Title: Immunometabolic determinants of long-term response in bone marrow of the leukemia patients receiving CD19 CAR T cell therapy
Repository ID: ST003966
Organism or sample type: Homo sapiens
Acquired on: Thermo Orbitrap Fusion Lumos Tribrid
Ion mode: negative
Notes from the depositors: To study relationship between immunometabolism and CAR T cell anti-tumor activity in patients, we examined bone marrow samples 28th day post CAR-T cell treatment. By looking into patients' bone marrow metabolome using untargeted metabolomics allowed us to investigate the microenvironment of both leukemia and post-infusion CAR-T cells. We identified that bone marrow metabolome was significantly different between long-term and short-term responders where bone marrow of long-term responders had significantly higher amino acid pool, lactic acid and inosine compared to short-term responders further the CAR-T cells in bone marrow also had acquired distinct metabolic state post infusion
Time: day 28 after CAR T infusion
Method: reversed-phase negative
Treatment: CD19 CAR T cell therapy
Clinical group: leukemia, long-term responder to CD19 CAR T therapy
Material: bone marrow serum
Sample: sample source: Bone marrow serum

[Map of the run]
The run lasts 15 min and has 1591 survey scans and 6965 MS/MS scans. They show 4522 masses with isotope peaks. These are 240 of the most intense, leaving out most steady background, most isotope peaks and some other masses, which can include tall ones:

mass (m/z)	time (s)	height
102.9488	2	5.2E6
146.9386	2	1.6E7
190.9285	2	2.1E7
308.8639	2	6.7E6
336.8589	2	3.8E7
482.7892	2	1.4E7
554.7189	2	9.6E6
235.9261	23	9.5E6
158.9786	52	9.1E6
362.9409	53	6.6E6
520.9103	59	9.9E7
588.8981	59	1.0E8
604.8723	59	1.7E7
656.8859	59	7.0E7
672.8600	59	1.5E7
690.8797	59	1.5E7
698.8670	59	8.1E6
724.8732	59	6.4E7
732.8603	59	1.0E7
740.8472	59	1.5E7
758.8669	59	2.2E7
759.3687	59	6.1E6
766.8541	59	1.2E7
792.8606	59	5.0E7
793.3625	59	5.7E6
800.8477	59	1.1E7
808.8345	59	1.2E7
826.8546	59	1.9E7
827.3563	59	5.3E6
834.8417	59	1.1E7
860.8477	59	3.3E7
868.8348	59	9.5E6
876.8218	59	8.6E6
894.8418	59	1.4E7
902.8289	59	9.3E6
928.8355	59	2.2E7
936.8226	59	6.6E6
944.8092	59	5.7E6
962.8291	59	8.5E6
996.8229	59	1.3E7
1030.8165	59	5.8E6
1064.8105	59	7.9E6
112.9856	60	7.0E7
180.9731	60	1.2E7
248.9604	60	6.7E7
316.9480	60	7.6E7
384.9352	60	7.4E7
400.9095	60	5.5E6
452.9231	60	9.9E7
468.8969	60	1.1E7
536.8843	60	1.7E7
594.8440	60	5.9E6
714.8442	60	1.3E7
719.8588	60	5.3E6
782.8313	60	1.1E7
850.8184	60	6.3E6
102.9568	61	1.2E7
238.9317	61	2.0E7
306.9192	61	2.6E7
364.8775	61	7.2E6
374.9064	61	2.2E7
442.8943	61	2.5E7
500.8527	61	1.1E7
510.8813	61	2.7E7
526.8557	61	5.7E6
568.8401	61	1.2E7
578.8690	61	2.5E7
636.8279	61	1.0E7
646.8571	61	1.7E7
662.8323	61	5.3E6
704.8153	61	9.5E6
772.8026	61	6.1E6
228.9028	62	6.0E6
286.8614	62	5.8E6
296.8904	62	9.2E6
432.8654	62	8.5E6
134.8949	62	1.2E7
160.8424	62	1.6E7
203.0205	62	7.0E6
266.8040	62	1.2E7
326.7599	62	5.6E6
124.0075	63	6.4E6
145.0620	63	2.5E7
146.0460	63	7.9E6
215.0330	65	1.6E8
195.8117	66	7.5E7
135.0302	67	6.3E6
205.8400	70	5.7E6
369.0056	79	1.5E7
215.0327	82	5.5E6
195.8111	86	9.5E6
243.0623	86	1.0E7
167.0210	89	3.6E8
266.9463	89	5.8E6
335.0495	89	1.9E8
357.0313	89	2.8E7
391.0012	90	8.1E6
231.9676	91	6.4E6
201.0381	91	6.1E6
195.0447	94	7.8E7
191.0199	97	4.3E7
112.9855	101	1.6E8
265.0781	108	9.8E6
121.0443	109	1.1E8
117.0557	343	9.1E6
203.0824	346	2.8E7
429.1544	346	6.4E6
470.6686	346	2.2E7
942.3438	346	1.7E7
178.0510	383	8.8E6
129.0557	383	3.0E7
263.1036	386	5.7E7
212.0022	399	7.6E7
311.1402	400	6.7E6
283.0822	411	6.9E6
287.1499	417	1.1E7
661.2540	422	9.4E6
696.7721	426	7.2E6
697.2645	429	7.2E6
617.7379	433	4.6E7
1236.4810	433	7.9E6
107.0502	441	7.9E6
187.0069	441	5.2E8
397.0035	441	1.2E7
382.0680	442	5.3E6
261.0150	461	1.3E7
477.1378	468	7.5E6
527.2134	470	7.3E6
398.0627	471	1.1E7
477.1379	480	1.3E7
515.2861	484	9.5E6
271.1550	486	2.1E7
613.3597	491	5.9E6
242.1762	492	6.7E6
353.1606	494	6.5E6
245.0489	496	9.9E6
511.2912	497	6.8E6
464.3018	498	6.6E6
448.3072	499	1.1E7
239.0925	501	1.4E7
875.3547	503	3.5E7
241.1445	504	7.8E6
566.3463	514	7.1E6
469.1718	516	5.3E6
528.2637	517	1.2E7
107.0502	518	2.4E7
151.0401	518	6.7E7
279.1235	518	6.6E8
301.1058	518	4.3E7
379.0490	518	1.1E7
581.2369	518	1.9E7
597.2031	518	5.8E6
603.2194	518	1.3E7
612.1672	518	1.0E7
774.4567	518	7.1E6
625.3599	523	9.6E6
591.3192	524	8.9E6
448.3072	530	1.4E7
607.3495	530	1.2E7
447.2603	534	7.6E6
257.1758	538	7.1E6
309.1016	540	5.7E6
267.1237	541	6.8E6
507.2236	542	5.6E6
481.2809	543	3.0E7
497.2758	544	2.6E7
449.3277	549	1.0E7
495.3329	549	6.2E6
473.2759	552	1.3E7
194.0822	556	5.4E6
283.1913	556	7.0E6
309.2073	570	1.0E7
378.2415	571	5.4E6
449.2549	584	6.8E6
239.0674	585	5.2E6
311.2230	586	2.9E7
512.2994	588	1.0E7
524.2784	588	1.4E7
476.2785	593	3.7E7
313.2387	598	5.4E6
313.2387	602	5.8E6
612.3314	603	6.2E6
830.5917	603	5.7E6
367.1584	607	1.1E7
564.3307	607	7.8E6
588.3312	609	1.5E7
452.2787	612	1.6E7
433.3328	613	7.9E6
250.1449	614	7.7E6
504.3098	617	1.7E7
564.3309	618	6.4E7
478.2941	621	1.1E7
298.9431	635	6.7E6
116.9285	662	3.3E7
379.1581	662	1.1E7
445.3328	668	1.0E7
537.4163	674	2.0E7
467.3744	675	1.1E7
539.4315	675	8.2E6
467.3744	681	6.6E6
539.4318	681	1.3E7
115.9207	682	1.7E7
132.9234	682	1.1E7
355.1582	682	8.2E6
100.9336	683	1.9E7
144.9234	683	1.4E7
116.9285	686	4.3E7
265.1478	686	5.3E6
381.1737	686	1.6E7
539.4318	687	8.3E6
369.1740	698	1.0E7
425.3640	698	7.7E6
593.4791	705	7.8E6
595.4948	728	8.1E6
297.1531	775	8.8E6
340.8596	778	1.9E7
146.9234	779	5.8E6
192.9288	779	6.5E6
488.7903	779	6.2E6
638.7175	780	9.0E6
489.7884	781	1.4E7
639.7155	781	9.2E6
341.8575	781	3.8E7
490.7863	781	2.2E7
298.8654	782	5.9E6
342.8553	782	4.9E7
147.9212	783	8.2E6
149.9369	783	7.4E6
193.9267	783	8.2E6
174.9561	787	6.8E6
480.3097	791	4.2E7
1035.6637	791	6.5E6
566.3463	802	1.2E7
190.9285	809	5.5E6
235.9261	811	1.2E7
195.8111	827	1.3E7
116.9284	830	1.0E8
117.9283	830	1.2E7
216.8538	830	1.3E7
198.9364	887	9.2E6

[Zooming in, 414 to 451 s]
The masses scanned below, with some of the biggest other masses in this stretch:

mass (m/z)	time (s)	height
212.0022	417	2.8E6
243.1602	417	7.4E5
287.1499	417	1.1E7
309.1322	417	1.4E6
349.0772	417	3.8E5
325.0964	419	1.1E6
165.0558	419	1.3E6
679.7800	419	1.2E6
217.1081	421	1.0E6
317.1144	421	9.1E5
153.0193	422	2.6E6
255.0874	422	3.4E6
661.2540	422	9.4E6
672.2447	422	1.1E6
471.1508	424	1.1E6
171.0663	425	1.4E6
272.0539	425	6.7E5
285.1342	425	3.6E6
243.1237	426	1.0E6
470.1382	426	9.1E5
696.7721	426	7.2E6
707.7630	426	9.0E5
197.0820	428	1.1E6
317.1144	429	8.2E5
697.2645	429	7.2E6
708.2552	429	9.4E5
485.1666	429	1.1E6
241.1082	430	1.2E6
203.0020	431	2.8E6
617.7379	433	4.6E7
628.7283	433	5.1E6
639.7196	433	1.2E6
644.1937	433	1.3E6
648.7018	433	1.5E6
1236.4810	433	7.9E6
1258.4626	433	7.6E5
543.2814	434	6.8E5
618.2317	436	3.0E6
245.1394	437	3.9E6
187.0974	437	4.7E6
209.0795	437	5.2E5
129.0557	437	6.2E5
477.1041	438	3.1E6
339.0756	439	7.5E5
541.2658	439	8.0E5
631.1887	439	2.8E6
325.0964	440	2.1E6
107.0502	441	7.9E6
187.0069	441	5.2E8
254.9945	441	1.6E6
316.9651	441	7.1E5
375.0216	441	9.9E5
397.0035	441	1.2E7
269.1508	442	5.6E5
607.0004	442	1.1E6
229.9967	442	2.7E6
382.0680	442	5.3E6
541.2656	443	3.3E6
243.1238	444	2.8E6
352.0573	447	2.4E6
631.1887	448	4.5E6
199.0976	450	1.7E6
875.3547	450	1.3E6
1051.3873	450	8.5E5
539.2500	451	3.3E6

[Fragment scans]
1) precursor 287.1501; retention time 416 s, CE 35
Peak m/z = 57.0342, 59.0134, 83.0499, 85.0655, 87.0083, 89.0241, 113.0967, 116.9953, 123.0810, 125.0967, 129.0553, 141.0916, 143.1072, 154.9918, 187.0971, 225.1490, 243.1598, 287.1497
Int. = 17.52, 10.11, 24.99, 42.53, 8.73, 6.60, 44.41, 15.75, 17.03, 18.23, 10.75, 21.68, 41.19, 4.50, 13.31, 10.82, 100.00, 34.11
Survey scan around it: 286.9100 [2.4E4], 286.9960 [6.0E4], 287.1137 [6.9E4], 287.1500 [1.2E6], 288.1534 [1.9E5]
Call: Peaks explained: 243.1598 C13H23O4-, 113.0967 C7H13O-. Likely formula C14H24O6 ([M-H]-, ion C14H23O6-).

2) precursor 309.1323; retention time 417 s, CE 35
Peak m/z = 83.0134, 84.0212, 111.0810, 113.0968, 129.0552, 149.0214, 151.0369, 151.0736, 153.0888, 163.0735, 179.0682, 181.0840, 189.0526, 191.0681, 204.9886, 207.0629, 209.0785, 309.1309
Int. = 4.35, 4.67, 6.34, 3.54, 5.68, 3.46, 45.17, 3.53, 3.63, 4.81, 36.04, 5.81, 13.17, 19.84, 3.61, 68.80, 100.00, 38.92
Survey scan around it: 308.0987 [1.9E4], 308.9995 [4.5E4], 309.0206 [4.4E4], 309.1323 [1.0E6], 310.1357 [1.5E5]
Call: Comes out with scan 1, and the two masses fit one molecule, C14H24O6, as [M-H]- there and [M+Na-2H]- here. The ion is then C14H22NaO6-.

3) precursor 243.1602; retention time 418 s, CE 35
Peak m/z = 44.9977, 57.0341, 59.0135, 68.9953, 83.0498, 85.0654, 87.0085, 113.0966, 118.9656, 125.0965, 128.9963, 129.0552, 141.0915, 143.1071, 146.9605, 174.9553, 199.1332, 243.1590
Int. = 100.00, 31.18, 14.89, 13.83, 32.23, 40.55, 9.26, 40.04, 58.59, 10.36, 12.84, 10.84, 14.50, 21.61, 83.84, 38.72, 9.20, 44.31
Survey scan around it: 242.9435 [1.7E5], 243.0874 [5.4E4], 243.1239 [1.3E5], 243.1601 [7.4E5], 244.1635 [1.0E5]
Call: Comes out with scan 1, whose fragments include this mass, so it may be a piece broken off in the ion source. Going by this scan only: Assigned product ions: 143.1071 C8H15O2-, 113.0966 C7H13O-, 85.0654 C5H9O-, 83.0498 C5H7O-, 57.0341 C3H5O-, 44.9977 CHO2-. The ion is C13H23O4-.

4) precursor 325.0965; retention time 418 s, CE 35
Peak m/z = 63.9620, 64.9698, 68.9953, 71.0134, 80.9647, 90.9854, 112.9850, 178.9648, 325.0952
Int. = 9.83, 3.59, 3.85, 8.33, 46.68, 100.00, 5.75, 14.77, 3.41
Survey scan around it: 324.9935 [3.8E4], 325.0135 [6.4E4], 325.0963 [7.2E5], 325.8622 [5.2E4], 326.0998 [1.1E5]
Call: Assigned ions: 178.9648 C4H3O6S-, 90.9854 C2H3O2S-, 80.9647 HO3S-, 71.0134 C3H3O2-. Likely formula C12H22O8S ([M-H]-, ion C12H21O8S-).

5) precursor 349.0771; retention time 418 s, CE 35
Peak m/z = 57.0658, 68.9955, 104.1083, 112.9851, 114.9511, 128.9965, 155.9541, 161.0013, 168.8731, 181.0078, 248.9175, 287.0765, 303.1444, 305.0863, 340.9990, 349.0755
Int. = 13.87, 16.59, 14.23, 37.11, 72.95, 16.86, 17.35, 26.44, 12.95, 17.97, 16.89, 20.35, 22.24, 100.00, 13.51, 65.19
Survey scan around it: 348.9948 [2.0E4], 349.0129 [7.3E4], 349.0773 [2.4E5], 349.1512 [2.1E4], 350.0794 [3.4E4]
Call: Precursor loses CO2 to 305.0863. Ion formula probably C13H17O11-. Another ion of the same compound would help confirm this. Much of the strong signal is not assigned to this ion.

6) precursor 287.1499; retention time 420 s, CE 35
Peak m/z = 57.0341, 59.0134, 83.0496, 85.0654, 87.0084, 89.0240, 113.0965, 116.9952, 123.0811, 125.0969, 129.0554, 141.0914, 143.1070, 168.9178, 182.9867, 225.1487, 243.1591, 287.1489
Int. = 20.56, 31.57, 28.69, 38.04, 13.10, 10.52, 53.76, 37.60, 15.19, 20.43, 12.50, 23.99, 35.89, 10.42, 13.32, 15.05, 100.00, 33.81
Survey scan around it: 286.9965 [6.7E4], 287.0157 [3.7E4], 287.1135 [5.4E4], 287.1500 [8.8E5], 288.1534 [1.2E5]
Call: Likely formula C14H24O6 ([M-H]-, ion C14H23O6-).

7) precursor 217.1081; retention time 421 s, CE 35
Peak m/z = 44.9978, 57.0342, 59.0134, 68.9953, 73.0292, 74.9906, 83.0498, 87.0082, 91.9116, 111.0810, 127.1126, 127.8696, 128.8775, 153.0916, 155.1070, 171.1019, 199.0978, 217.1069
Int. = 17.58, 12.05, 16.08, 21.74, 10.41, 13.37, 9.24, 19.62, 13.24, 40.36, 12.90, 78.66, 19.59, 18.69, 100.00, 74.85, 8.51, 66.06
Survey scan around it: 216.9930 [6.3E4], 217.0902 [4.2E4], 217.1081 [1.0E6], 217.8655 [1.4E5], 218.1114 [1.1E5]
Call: The ion is C10H17O5-.

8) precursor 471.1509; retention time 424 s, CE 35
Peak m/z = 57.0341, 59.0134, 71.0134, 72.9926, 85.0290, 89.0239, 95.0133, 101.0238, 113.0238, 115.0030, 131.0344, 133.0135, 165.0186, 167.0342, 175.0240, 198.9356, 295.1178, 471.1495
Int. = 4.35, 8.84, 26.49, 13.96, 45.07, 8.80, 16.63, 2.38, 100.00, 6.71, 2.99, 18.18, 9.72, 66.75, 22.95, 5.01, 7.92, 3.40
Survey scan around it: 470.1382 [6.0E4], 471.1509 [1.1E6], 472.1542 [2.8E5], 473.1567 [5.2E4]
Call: Peaks explained: 167.0342 C8H7O4-, 113.0238 C5H5O3-. Likely formula C21H28O12 ([M-H]-, ion C21H27O12-).

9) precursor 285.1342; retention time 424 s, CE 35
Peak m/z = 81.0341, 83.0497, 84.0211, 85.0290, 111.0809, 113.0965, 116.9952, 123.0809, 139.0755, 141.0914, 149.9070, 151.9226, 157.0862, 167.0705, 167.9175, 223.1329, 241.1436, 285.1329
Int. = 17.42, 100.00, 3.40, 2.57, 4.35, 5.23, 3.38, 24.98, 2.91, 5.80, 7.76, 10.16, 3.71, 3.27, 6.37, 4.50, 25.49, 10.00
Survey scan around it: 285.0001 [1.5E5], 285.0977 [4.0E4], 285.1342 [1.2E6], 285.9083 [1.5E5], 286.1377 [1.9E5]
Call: Likely formula C14H22O6 ([M-H]-, ion C14H21O6-).

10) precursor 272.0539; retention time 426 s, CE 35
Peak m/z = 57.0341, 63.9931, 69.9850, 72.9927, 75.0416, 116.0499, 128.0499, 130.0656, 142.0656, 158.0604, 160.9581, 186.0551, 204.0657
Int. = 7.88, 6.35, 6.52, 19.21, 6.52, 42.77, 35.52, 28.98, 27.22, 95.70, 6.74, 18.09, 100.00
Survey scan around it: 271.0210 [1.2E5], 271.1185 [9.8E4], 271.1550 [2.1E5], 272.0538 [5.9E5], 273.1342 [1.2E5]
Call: [M-H+HCOONa]- of C11H11NO3; a weak lead is Indolelactic acid, O=C(O)C(O)Cc1c[nH]c2ccccc12 or something close to it. Another ion of the same compound would help confirm this.

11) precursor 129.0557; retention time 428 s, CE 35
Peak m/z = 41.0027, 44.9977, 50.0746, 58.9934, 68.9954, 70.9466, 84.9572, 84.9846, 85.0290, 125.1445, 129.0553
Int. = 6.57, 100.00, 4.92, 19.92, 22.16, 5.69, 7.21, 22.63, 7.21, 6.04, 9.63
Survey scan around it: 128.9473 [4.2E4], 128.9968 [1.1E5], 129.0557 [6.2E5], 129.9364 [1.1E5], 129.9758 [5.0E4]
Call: The ion is C6H9O3-.

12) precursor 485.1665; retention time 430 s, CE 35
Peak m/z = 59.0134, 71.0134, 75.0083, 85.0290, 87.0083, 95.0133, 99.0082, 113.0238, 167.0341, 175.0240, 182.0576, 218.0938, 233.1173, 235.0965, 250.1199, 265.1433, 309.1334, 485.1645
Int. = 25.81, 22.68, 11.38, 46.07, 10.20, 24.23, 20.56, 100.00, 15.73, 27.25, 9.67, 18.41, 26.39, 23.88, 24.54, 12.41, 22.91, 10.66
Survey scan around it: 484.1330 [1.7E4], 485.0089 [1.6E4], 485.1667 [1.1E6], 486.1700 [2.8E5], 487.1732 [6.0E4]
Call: Likely formula C22H30O12 ([M-H]-, ion C22H29O12-).

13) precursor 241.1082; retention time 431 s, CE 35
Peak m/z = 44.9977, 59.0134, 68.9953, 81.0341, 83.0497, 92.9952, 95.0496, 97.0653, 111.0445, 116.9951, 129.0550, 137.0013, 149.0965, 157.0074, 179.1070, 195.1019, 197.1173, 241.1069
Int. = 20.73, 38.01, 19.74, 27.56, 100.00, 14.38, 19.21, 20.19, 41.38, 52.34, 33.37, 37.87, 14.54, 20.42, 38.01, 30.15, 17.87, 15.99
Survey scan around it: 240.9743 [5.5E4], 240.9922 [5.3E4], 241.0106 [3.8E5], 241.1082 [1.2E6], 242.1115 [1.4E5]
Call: The ion is C12H17O5-.

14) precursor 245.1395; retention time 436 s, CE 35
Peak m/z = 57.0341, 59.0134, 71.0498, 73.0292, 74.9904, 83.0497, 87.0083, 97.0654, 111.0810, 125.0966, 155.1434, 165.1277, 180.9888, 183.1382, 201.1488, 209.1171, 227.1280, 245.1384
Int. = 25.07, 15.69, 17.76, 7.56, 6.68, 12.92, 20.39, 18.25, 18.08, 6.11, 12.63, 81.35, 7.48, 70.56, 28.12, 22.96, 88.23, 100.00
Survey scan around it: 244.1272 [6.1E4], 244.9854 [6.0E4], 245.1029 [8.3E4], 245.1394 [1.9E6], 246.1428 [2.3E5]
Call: Likely formula C12H22O5 ([M-H]-, ion C12H21O5-).
Possible structures for C12H22O5 [M-H]- (probability):
  20% 5-hydroxydodecanedioic acid, O=C(O)CCCCCCC(O)CCCC(=O)O
  16% 6-hydroxydodecanedioic acid, O=C(O)CCCCCC(O)CCCCC(=O)O
  6% 4-hydroxydodecanedioic acid, O=C(O)CCCCCCCC(O)CCC(=O)O (in silico)
  58% not listed

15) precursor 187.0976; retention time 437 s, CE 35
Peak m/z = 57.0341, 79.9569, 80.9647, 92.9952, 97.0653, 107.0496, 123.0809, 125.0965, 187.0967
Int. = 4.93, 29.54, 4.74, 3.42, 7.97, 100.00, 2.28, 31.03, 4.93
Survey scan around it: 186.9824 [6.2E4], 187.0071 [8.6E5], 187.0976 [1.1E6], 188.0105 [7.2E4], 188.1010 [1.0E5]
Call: Assigned ions: 125.0965 C8H13O-, 107.0496 C7H7O-, 97.0653 C6H9O-, 57.0341 C3H5O-. Likely formula C9H16O4 ([M-H]-, ion C9H15O4-).
Possible structures for C9H16O4 [M-H]- (probability):
  9% 3,4-dimethylheptanedioic acid, CC(CCC(=O)O)C(C)CC(=O)O
  5% Azelaic acid, O=C(O)CCCCCCCC(=O)O
  86% not listed

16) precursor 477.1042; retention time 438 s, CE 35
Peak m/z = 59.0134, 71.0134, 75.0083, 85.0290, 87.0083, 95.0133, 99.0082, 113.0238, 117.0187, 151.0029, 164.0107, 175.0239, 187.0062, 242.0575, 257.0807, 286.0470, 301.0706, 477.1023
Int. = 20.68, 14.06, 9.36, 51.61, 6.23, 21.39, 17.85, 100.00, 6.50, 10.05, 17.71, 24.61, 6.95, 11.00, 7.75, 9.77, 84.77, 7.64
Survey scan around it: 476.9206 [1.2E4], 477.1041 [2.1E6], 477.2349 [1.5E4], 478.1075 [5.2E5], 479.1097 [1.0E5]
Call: The ion is C22H21O12-.

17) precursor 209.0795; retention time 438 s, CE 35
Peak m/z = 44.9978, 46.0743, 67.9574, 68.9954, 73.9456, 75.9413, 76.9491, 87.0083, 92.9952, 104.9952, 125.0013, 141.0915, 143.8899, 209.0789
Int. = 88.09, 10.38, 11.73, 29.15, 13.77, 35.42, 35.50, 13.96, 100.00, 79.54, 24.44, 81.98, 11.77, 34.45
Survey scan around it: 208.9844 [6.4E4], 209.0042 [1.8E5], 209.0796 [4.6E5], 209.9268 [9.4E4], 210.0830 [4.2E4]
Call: Comes out with scan 15, and the two masses fit one molecule, C9H16O4, as [M-H]- there and [M+Na-2H]- here. That would make the ion C9H14NaO4-.

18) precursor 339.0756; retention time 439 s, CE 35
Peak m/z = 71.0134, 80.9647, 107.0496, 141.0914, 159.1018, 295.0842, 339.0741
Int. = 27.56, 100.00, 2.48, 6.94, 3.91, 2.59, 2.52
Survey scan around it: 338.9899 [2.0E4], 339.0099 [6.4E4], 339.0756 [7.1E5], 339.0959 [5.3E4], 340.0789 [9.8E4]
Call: Assigned ions: 141.0914 C8H13O2-, 80.9647 HO3S-, 71.0134 C3H3O2-. Likely formula C12H20O9S ([M-H]-, ion C12H19O9S-).

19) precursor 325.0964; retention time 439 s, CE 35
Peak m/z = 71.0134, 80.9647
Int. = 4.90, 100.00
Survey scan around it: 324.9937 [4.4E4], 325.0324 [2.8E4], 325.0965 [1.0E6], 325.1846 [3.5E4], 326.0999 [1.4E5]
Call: Fragments: 80.9647 HO3S-, 71.0134 C3H3O2-. Likely formula C12H22O8S ([M-H]-, ion C12H21O8S-).

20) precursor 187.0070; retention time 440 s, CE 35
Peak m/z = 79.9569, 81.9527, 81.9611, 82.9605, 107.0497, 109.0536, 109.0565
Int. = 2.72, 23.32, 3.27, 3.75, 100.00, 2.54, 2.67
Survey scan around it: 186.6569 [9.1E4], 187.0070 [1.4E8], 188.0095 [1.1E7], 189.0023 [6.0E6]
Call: Likely formula C7H8O4S ([M-H]-, ion C7H7O4S-).
Possible structures for C7H8O4S [M-H]- (probability):
  18% p-Cresol sulfate, Cc1ccc(OS(=O)(=O)O)cc1
  10% o-cresol sulfate, Cc1ccccc1OS(=O)(=O)O
  9% (3-methylphenyl) hydrogen sulfate, Cc1cccc(OS(=O)(=O)O)c1
  63% not listed

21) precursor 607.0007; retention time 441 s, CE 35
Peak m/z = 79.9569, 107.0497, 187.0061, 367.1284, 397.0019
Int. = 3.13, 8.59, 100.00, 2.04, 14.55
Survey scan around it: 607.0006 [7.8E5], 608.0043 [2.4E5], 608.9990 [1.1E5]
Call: Formula candidates: C17H20O20PS-, score 0.15. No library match.

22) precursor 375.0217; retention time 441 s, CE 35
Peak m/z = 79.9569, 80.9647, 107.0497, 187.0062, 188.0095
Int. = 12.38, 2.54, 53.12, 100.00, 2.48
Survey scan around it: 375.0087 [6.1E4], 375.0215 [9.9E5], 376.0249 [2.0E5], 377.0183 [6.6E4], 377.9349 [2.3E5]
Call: Appears at about the same time as scan 20, and the two masses fit one molecule, C7H8O4S, as [M-H]- there and [2M-H]- here. The ion is then C14H15O8S2-.

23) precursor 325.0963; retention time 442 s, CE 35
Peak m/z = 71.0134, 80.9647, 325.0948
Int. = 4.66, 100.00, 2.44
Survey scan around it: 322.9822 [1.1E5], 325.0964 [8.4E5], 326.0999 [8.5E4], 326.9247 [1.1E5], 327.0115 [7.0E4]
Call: Likely formula C12H22O8S ([M-H]-, ion C12H21O8S-).

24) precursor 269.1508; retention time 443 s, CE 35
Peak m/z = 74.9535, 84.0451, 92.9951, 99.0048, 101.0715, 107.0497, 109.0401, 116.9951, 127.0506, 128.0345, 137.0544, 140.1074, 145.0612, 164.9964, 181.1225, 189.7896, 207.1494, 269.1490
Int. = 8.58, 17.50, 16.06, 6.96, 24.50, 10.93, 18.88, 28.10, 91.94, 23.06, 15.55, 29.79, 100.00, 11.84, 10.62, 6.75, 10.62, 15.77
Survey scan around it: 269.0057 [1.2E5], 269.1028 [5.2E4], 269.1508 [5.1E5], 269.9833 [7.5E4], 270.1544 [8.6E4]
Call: Assigned ions: 145.0612 C5H9N2O3-, 140.1074 C8H14NO-, 128.0345 C5H6NO3-, 127.0506 C5H7N2O2-, 109.0401 C5H5N2O-, 101.0715 C4H9N2O-. The ion is C13H21N2O4-. Likely class: Carboxylic acids and derivatives.

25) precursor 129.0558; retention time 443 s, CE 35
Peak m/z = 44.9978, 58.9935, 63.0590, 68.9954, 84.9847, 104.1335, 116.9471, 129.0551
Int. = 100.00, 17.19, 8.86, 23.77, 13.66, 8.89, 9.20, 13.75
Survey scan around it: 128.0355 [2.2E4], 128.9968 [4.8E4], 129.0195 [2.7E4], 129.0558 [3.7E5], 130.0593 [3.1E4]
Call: The ion is C6H9O3-.

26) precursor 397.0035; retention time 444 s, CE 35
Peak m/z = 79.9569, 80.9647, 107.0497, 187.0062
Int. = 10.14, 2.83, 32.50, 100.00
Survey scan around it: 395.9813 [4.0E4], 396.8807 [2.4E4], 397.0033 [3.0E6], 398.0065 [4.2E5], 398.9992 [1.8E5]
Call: Appears at about the same time as scan 20, and the two masses fit one molecule, C7H8O4S, as [M-H]- there and [2M+Na-2H]- here. The ion is then C14H14NaO8S2-.

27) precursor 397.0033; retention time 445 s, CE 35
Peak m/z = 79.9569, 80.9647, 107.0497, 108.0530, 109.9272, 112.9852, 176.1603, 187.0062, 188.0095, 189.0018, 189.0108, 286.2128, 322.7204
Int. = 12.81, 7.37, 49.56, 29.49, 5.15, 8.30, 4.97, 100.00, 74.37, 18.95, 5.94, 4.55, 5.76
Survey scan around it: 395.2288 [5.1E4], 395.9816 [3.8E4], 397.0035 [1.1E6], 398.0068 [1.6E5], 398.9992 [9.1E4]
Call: Comes out with scan 20, and the two masses fit one molecule, C7H8O4S, as [M-H]- there and [2M+Na-2H]- here. So this ion is probably C14H14NaO8S2-.

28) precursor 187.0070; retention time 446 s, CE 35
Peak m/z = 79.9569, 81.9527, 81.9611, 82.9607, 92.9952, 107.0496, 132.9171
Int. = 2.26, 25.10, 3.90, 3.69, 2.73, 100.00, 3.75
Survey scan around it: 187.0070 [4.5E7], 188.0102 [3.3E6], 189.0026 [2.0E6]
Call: Likely formula C7H8O4S ([M-H]-, ion C7H7O4S-).
Possible structures for C7H8O4S [M-H]- (probability):
  18% p-Cresol sulfate, Cc1ccc(OS(=O)(=O)O)cc1
  10% o-cresol sulfate, Cc1ccccc1OS(=O)(=O)O
  9% (3-methylphenyl) hydrogen sulfate, Cc1cccc(OS(=O)(=O)O)c1
  63% not listed

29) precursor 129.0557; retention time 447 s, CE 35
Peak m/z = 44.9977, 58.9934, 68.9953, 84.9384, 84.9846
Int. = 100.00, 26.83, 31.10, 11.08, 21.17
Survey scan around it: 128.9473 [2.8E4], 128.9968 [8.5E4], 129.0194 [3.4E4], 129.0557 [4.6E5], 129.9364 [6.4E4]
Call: The ion is C6H9O3-.

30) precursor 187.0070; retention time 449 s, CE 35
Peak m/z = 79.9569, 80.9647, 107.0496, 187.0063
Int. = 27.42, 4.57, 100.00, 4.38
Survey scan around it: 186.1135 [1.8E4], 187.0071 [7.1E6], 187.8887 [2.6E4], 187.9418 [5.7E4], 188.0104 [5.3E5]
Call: Likely formula C7H8O4S ([M-H]-, ion C7H7O4S-).
Possible structures for C7H8O4S [M-H]- (probability):
  37% p-Cresol sulfate, Cc1ccc(OS(=O)(=O)O)cc1
  5% o-cresol sulfate, Cc1ccccc1OS(=O)(=O)O
  58% not listed

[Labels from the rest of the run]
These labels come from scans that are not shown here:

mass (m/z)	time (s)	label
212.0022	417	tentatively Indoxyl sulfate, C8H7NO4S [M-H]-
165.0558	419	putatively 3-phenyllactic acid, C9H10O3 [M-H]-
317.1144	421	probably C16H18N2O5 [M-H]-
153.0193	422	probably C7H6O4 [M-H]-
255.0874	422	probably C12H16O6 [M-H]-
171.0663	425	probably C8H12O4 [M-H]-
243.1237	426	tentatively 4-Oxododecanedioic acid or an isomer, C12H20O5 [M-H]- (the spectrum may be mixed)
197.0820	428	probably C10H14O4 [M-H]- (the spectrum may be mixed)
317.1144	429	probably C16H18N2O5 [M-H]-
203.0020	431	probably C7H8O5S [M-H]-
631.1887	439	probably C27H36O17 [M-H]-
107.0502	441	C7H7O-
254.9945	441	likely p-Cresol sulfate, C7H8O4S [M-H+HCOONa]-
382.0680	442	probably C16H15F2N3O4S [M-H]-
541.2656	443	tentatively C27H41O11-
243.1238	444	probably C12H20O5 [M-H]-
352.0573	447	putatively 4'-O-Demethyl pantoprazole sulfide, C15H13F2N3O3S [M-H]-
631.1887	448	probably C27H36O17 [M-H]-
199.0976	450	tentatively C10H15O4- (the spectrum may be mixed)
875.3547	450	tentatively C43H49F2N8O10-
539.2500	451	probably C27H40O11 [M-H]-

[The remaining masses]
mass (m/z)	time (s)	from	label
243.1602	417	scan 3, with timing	C13H23O4-, probably an in-source fragment of the molecule that gives 287.1499 (C14H24O6)
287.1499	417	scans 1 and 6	probably C14H24O6 [M-H]-
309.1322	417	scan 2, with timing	probably [M+Na-2H]- of the molecule that gives 287.1499 (C14H24O6)
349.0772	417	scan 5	tentatively C13H17O11- (the spectrum may be mixed)
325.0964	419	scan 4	probably C12H22O8S [M-H]-
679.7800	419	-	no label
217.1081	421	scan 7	C10H17O5-
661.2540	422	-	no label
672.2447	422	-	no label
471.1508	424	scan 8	probably C21H28O12 [M-H]-
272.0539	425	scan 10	tentatively Indolelactic acid or an isomer, C11H11NO3 [M-H+HCOONa]-
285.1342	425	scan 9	probably C14H22O6 [M-H]-
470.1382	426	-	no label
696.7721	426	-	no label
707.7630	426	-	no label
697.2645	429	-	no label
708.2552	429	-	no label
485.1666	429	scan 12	probably C22H30O12 [M-H]-
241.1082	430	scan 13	C12H17O5-
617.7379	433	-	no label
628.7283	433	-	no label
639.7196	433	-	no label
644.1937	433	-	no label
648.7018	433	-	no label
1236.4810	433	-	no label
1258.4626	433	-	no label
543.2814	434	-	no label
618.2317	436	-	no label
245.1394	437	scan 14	probably C12H22O5 [M-H]-
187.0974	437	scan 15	probably C9H16O4 [M-H]-
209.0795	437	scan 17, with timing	probably [M+Na-2H]- of the molecule that gives 187.0974 (C9H16O4)
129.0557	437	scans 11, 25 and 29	C6H9O3-
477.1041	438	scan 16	C22H21O12-
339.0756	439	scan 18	probably C12H20O9S [M-H]-
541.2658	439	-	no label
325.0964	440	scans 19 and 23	probably C12H22O8S [M-H]-
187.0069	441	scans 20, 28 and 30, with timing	probably [M-H]- of the molecule that gives 254.9945 (likely p-Cresol sulfate)
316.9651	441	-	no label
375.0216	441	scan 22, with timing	probably [2M-H]- of the molecule that gives 254.9945 (likely p-Cresol sulfate)
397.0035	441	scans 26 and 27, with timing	probably [2M+Na-2H]- of the molecule that gives 254.9945 (likely p-Cresol sulfate)
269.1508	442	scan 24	C13H21N2O4-
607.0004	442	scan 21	no label
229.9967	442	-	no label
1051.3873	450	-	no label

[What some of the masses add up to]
- At 417 s, 3 masses probably come from one molecule, C14H24O6: 287.1499 [M-H]-, 309.1322 [M+Na-2H]- and 243.1602 fragment.
- At 437 s, 2 masses probably come from one molecule, C9H16O4: 187.0974 [M-H]- and 209.0795 [M+Na-2H]-.
- At 441 s, 4 masses probably come from one molecule, likely p-Cresol sulfate (C7H8O4S): 254.9945 [M-H+HCOONa]-, 187.0069 [M-H]-, 375.0216 [2M-H]- and 397.0035 [2M+Na-2H]-.